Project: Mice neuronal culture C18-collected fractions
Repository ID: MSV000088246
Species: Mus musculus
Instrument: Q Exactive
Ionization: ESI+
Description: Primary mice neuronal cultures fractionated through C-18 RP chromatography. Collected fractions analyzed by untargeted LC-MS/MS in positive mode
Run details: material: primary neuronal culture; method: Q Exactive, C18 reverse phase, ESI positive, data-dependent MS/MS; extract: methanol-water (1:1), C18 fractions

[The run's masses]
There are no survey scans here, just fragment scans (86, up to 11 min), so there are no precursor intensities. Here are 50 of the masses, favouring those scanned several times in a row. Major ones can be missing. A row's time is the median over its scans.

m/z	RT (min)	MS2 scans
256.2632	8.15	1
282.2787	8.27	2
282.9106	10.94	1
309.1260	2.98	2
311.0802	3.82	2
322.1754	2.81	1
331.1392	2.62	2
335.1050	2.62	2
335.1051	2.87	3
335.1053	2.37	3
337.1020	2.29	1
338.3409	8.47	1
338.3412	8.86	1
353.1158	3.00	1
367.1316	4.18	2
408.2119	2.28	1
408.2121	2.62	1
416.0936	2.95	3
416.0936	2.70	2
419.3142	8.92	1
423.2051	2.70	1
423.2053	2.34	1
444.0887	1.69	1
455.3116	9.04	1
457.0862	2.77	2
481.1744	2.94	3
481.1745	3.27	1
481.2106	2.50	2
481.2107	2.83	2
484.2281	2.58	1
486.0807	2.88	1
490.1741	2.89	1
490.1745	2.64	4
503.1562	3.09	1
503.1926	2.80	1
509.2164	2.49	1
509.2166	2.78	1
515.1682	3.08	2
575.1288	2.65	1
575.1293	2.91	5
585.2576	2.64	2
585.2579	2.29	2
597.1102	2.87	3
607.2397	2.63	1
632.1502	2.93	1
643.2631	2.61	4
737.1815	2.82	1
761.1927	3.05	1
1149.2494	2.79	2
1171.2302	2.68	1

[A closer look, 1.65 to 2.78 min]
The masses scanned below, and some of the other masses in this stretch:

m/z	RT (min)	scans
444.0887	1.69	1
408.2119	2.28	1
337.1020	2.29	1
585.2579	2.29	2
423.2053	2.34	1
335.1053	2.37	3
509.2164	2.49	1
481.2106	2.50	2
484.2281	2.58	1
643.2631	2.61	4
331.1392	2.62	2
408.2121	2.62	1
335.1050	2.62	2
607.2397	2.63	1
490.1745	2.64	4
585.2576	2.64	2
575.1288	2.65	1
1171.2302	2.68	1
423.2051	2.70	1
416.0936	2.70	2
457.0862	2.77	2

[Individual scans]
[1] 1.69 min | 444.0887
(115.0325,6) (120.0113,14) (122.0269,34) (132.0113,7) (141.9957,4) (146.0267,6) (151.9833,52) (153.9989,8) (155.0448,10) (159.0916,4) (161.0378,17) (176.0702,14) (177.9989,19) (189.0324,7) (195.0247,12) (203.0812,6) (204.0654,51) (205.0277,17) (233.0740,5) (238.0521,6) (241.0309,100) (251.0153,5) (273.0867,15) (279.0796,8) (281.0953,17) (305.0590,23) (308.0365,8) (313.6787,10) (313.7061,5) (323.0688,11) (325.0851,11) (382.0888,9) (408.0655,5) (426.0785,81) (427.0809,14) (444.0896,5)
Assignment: Losses from the precursor: H2O to 426.0785. Formula candidates: C17H22N3O7S2+, score 0.63. If right, neutral C17H21N3O7S2, [M+H]+. Assuming C17H22N3O7S2+: peaks explained: 426.0785 C17H20N3O6S2+, 382.0888 C16H20N3O4S2+, 325.0851 C14H17N2O5S+, 323.0688 C14H15N2O5S+, 308.0365 C9H14N3O5S2+, 305.0590 C14H13N2O4S+, 281.0953 C13H17N2O3S+, 279.0796 C13H15N2O3S+, 273.0867 C14H13N2O4+, 233.0740 C12H13N2OS+, 204.0654 C11H10NO3+, 203.0812 C11H11N2O2+, 189.0324 C6H9N2O3S+, 176.0702 C10H10NO2+, 159.0916 C10H11N2+, 155.0448 C6H7N2O3+, 146.0267 C5H8NO2S+, 141.9957 C5H4NO2S+, 132.0113 C4H6NO2S+, 122.0269 C3H8NO2S+, 120.0113 C3H6NO2S+, 115.0325 C4H7N2S+.

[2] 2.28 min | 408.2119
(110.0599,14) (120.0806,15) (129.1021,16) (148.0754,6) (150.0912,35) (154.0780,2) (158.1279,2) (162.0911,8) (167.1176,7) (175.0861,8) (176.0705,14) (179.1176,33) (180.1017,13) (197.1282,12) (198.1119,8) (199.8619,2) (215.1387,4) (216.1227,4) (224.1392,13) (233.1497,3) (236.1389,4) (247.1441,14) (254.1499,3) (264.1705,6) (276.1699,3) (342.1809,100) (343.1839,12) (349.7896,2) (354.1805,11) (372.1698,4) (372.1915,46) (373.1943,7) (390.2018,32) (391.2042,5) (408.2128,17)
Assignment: Tentative composition C20H30N3O6+. Another ion of the same compound would help confirm this. Confidence 0.51.
Annotated peaks: 408.2128 C20H30N3O6+ (precursor); 390.2018 C20H28N3O5+; 372.1915 C20H26N3O4+; 354.1805 C20H24N3O3+; 342.1809 C19H24N3O3+; 264.1705 C14H22N3O2+; 247.1441 C14H19N2O2+; 224.1392 C11H18N3O2+; 216.1227 C10H18NO4+; 198.1119 C10H16NO3+; 197.1282 C10H17N2O2+; 180.1017 C10H14NO2+; 179.1176 C10H15N2O+; 176.0705 C10H10NO2+; 175.0861 C10H11N2O+; 167.1176 C9H15N2O+; 162.0911 C10H12NO+; 150.0912 C9H12NO+; 148.0754 C9H10NO+; 129.1021 C6H13N2O+; 120.0806 C8H10N+; 110.0599 C6H8NO+

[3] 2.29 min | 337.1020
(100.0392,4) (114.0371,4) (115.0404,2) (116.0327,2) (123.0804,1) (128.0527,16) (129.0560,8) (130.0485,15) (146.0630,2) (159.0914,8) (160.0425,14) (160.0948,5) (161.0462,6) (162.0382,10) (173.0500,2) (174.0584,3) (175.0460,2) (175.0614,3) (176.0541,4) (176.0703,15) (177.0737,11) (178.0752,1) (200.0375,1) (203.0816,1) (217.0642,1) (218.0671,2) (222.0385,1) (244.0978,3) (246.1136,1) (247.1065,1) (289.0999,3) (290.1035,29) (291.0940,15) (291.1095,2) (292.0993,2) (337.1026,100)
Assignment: Losses from the precursor: CH4S to 289.0999. By mass alone: 159.0914 C10H11N2+, 100.0392 C4H6NO2+.

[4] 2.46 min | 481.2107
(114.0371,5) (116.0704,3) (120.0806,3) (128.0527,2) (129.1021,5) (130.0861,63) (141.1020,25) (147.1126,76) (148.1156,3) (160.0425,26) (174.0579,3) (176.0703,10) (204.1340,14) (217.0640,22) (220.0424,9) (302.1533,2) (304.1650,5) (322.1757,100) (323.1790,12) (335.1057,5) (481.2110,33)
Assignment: Tentatively penicilloyl polylysine, CC1(C)SC(C(NC(=O)Cc2ccccc2)C(=O)NCCCCC(N)C(=O)O)NC1C(=O)O (C22H32N4O6S, [M+H]+). Confidence 0.52. Likely class: Carboxylic acids and derivatives.
Annotated peaks: 481.2110 C22H33N4O6S+ (precursor); 335.1057 C16H19N2O4S+; 322.1757 C16H24N3O4+; 304.1650 C16H22N3O3+; 220.0424 C11H10NO2S+; 204.1340 C8H18N3O3+; 176.0703 C10H10NO2+; 160.0425 C6H10NO2S+; 147.1126 C6H15N2O2+; 141.1020 C7H13N2O+; 130.0861 C6H12NO2+; 129.1021 C6H13N2O+; 114.0371 C5H8NS+
Ranked candidates for C22H32N4O6S [M+H]+: penicilloyl polylysine, CC1(C)SC(C(NC(=O)Cc2ccccc2)C(=O)NCCCCC(N)C(=O)O)NC1C(=O)O 52%; none of these 48%

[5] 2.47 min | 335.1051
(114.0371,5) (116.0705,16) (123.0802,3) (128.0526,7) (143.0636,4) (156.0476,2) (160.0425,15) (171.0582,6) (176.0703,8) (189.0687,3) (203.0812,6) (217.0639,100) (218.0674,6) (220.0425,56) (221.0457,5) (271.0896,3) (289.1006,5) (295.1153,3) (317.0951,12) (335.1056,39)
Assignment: [M+H]+ of Penicillin G (C16H18N2O4S); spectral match. CC1(C)SC2C(N=C(O)Cc3ccccc3)C(=O)N2C1C(=O)O. (Organic acids and derivatives > Carboxylic acids and derivatives).
Annotated peaks: 335.1056 C16H19N2O4S+ (precursor); 317.0951 C16H17N2O3S+; 289.1006 C15H17N2O2S+; 271.0896 C15H15N2OS+; 220.0425 C11H10NO2S+; 217.0639 C8H13N2O3S+; 203.0812 C11H11N2O2+; 189.0687 C7H13N2O2S+; 176.0703 C10H10NO2+; 171.0582 C7H11N2OS+; 160.0425 C6H10NO2S+; 156.0476 C7H10NOS+; 143.0636 C6H11N2S+; 128.0526 C6H10NS+; 116.0705 C5H10NO2+; 114.0371 C5H8NS+

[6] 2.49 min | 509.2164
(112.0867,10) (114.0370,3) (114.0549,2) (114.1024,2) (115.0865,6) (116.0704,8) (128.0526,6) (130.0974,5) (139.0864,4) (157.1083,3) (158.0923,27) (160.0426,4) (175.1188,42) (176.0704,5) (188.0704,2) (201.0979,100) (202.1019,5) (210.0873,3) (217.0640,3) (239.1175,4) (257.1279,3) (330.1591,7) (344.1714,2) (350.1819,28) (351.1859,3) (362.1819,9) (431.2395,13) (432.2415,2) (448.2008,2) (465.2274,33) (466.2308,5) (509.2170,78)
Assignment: Losses from the precursor: CO2 to 465.2274. By mass alone: 158.0923 C6H12N3O2+, 116.0704 C5H10NO2+, 115.0865 C5H11N2O+, 112.0867 C5H10N3+.

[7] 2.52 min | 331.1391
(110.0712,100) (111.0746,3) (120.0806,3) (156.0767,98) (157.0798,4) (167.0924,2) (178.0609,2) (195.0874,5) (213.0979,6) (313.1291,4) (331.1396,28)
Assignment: [M+H]+ of C16H18N4O4; a weak lead is O=C(Cc1ccccc1)NCC(=O)NC(Cc1cnc[nH]1)C(=O)O or something close to it. Confidence 0.50. Likely class: Carboxylic acids and derivatives.
Annotated peaks: 331.1396 C16H19N4O4+ (precursor); 313.1291 C16H17N4O3+; 213.0979 C8H13N4O3+; 195.0874 C8H11N4O2+; 156.0767 C6H10N3O2+; 110.0712 C5H8N3+
Ranked candidates for C16H18N4O4 [M+H]+: O=C(Cc1ccccc1)NCC(=O)NC(Cc1cnc[nH]1)C(=O)O 18%; O=C(CCNC(=O)c1ccccc1)NC(Cc1cnc[nH]1)C(=O)O 4%; none of these 78%

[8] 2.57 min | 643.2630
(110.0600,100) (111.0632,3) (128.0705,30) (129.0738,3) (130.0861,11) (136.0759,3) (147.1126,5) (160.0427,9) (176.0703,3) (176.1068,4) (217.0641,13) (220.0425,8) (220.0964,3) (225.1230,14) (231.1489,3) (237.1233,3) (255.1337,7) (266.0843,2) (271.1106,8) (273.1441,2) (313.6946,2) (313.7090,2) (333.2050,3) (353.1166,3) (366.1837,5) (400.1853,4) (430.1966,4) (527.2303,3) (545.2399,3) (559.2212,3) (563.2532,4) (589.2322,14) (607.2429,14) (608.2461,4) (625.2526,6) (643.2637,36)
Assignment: Losses from the precursor: 2 H2O to 607.2429, 3 H2O to 589.2322. By mass alone: 130.0861 C6H12NO2+, 128.0705 C6H10NO2+, 110.0600 C6H8NO+.

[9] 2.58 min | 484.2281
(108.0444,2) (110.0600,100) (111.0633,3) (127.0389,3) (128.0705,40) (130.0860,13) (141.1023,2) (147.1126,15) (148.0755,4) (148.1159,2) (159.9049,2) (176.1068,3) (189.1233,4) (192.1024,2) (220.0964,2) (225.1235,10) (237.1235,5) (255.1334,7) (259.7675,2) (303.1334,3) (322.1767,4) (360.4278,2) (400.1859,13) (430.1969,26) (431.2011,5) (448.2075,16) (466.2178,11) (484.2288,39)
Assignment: Losses from the precursor: H2O to 466.2178, 2 H2O to 448.2075, 3 H2O to 430.1969. Formula candidates: C22H34N3O9+, score 0.73. If right, neutral C22H33N3O9, [M+H]+. Assuming C22H34N3O9+: assigned product ions: 466.2178 C22H32N3O8+, 448.2075 C22H30N3O7+, 430.1969 C22H28N3O6+, 400.1859 C21H26N3O5+, 255.1334 C12H19N2O4+, 237.1235 C12H17N2O3+, 225.1235 C11H17N2O3+, 189.1233 C8H17N2O3+, 148.0755 C9H10NO+, 147.1126 C6H15N2O2+, 130.0860 C6H12NO2+, 128.0705 C6H10NO2+, 110.0600 C6H8NO+.

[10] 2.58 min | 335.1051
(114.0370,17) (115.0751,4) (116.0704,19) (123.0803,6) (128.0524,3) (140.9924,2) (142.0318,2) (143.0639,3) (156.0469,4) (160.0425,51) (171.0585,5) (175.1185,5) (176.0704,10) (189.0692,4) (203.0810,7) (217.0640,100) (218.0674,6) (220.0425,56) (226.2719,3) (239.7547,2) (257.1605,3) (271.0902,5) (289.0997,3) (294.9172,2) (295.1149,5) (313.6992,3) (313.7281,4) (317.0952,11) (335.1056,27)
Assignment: Tentative: Penicillin G (C16H18N2O4S, [M+H]+), CC1(C)SC2C(N=C(O)Cc3ccccc3)C(=O)N2C1C(=O)O, or a close isomer. Compound class: Organic acids and derivatives / Carboxylic acids and derivatives.
Annotated peaks: 335.1056 C16H19N2O4S+ (precursor); 317.0952 C16H17N2O3S+; 289.0997 C15H17N2O2S+; 271.0902 C15H15N2OS+; 220.0425 C11H10NO2S+; 217.0640 C8H13N2O3S+; 203.0810 C11H11N2O2+; 176.0704 C10H10NO2+; 171.0585 C7H11N2OS+; 160.0425 C6H10NO2S+; 156.0469 C7H10NOS+; 143.0639 C6H11N2S+; 128.0524 C6H10NS+; 116.0704 C5H10NO2+; 114.0370 C5H8NS+

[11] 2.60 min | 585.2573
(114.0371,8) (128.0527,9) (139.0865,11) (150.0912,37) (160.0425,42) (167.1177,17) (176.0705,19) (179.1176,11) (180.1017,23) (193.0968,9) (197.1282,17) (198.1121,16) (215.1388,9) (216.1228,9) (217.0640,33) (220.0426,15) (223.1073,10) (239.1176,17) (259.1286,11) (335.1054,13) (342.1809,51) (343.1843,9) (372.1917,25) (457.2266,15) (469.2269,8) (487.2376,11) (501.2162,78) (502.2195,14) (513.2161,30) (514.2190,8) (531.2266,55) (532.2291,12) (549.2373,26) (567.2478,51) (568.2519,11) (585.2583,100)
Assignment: Ion C26H41N4O9S+, likely [M+H]+ of C26H40N4O9S; structure open. Confidence 0.86.
Annotated peaks: 585.2583 C26H41N4O9S+ (precursor); 567.2478 C26H39N4O8S+; 549.2373 C26H37N4O7S+; 531.2266 C26H35N4O6S+; 372.1917 C20H26N3O4+; 342.1809 C19H24N3O3+; 335.1054 C16H19N2O4S+; 259.1286 C11H19N2O5+; 223.1073 C11H15N2O3+; 220.0426 C11H10NO2S+; 216.1228 C10H18NO4+; 215.1388 C10H19N2O3+; 198.1121 C10H16NO3+; 197.1282 C10H17N2O2+; 193.0968 C10H13N2O2+; 180.1017 C10H14NO2+; 179.1176 C10H15N2O+; 176.0705 C10H10NO2+; 167.1177 C9H15N2O+; 160.0425 C6H10NO2S+; 150.0912 C9H12NO+; 139.0865 C7H11N2O+; 128.0527 C6H10NS+; 114.0371 C5H8NS+
Ranked candidates for C26H40N4O9S [M+H]+: CC1(C)SC(C(NC(=O)Cc2ccccc2)C(=O)NCCCCNCC(=O)C(O)C(O)C(O)CO)NC1C(=O)O (in silico) 17%; none of these 83%

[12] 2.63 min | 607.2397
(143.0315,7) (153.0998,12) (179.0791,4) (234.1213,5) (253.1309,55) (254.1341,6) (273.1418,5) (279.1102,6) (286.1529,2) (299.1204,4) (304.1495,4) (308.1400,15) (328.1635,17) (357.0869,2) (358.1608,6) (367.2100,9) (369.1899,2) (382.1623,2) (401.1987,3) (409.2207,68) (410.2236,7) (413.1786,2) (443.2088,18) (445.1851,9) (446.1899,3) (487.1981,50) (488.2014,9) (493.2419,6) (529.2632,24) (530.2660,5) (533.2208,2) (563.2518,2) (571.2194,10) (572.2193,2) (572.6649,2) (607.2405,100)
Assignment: Elutes with scan 11, and the two masses fit one molecule, C26H40N4O9S, as [M+H]+ there and [M+Na]+ here. The ion is then C26H40N4NaO9S+.
Annotated peaks: 607.2405 C26H40N4NaO9S+ (precursor); 529.2632 C25H38N4NaO7+; 328.1635 C16H23N3NaO3+; 304.1495 C12H22N3O6+; 253.1309 C14H18N2NaO+; 234.1213 C10H17N3NaO2+; 179.0791 C7H12N2NaO2+; 153.0998 C6H14N2NaO+; 143.0315 C4H8NaO4+

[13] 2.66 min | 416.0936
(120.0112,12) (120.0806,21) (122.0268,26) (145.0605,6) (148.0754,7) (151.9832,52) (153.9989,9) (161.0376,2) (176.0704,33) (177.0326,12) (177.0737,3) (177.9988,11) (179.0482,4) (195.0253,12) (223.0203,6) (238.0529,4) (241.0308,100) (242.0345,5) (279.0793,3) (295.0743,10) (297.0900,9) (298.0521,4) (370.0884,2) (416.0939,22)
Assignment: Ion C16H22N3O6S2+, likely [M+H]+ of C16H21N3O6S2; structure open. Confidence 0.99. Likely class: Carboxylic acids and derivatives.
Annotated peaks: 416.0939 C16H22N3O6S2+ (precursor); 298.0521 C8H16N3O5S2+; 297.0900 C13H17N2O4S+; 295.0743 C13H15N2O4S+; 177.9988 C5H8NO2S2+; 176.0704 C10H10NO2+; 153.9989 C3H8NO2S2+; 151.9832 C3H6NO2S2+; 148.0754 C9H10NO+; 145.0605 C5H9N2O3+; 122.0268 C3H8NO2S+; 120.0806 C8H10N+; 120.0112 C3H6NO2S+
Ranked candidates for C16H21N3O6S2 [M+H]+: NC(CSSCC(NC(=O)CNC(=O)Cc1ccccc1)C(=O)O)C(=O)O (in silico) 22%; none of these 78%

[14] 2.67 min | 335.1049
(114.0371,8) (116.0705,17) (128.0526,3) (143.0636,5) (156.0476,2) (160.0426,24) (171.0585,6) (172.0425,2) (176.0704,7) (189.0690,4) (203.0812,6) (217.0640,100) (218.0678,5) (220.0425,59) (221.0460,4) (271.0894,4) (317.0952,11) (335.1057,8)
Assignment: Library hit: Penicillin G; C16H18N2O4S; [M+H]+; CC1(C)SC2C(N=C(O)Cc3ccccc3)C(=O)N2C1C(=O)O. (Carboxylic acids and derivatives).
Annotated peaks: 335.1057 C16H19N2O4S+ (precursor); 317.0952 C16H17N2O3S+; 271.0894 C15H15N2OS+; 220.0425 C11H10NO2S+; 217.0640 C8H13N2O3S+; 203.0812 C11H11N2O2+; 176.0704 C10H10NO2+; 172.0425 C7H10NO2S+; 171.0585 C7H11N2OS+; 160.0426 C6H10NO2S+; 156.0476 C7H10NOS+; 143.0636 C6H11N2S+; 128.0526 C6H10NS+; 116.0705 C5H10NO2+; 114.0371 C5H8NS+

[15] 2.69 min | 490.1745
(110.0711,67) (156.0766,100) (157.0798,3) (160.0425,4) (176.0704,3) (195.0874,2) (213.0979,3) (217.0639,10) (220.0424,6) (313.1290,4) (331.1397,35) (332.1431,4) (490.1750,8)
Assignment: By mass alone: 156.0766 C6H10N3O2+, 110.0711 C5H8N3+.

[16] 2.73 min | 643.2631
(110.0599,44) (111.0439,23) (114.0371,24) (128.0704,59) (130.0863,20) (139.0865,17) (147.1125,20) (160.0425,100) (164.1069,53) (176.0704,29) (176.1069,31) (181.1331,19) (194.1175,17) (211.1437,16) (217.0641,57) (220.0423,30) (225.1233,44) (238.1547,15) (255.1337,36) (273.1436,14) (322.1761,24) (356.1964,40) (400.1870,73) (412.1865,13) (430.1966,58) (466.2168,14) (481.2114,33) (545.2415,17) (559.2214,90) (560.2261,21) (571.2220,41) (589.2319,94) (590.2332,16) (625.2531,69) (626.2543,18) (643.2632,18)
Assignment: Formula only (level 4): C34H40F2N2O6S, [M+H]+.
Annotated peaks: 643.2632 C34H41F2N2O6S+ (precursor); 625.2531 C34H39F2N2O5S+; 589.2319 C34H35F2N2O3S+; 571.2220 C34H33F2N2O2S+; 559.2214 C33H33F2N2O2S+; 545.2415 C33H35F2N2OS+; 481.2114 C28H31F2N2OS+; 412.1865 C28H24F2N+; 400.1870 C27H24F2N+; 211.1437 C11H19N2O2+; 194.1175 C11H16NO2+; 181.1331 C10H17N2O+; 176.1069 C11H14NO+; 176.0704 C10H10NO2+; 164.1069 C10H14NO+; 147.1125 C6H15N2O2+; 139.0865 C7H11N2O+; 130.0863 C6H12NO2+; 128.0704 C6H10NO2+; 114.0371 C5H8NS+; 111.0439 C6H7O2+; 110.0599 C6H8NO+

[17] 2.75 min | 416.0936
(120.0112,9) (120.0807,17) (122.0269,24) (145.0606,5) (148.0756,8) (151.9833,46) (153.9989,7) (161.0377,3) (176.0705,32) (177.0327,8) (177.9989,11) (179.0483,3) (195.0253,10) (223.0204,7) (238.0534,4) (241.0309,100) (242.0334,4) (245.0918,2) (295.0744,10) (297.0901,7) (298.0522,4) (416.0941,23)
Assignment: Ion C16H22N3O6S2+, likely [M+H]+ of C16H21N3O6S2; structure open. Confidence 0.99. Likely class: Carboxylic acids and derivatives.
Annotated peaks: 416.0941 C16H22N3O6S2+ (precursor); 298.0522 C8H16N3O5S2+; 297.0901 C13H17N2O4S+; 295.0744 C13H15N2O4S+; 238.0534 C11H12NO3S+; 177.9989 C5H8NO2S2+; 176.0705 C10H10NO2+; 153.9989 C3H8NO2S2+; 151.9833 C3H6NO2S2+; 148.0756 C9H10NO+; 145.0606 C5H9N2O3+; 122.0269 C3H8NO2S+; 120.0807 C8H10N+; 120.0112 C3H6NO2S+
Ranked candidates for C16H21N3O6S2 [M+H]+: NC(CSSCC(NC(=O)CNC(=O)Cc1ccccc1)C(=O)O)C(=O)O (in silico) 22%; none of these 78%

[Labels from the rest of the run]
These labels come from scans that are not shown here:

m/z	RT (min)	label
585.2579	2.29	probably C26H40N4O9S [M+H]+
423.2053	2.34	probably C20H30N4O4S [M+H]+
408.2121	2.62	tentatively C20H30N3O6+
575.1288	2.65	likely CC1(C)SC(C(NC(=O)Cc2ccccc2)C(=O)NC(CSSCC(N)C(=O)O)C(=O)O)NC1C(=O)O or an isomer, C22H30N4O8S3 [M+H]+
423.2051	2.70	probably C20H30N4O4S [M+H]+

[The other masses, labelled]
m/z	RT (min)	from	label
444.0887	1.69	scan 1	unassigned
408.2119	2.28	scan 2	tentatively C20H30N3O6+
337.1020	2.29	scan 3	unassigned
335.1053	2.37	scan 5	putatively Penicillin G, C16H18N2O4S [M+H]+
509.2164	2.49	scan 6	unassigned
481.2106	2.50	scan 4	tentatively penicilloyl polylysine, C22H32N4O6S [M+H]+
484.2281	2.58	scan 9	unassigned
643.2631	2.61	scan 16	probably C34H40F2N2O6S [M+H]+
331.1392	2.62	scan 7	tentatively O=C(Cc1ccccc1)NCC(=O)NC(Cc1cnc[nH]1)C(=O)O or an isomer, C16H18N4O4 [M+H]+
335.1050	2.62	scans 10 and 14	putatively Penicillin G, C16H18N2O4S [M+H]+
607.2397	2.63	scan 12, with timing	probably [M+Na]+ of the molecule that gives 585.2576 (C26H40N4O9S)
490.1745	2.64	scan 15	unassigned
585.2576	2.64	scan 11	probably C26H40N4O9S [M+H]+
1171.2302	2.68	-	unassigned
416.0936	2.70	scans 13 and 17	probably C16H21N3O6S2 [M+H]+
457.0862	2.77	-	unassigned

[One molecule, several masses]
- At 2.64 min, 2 masses probably come from one molecule, C26H40N4O9S: 585.2576 [M+H]+ and 607.2397 [M+Na]+.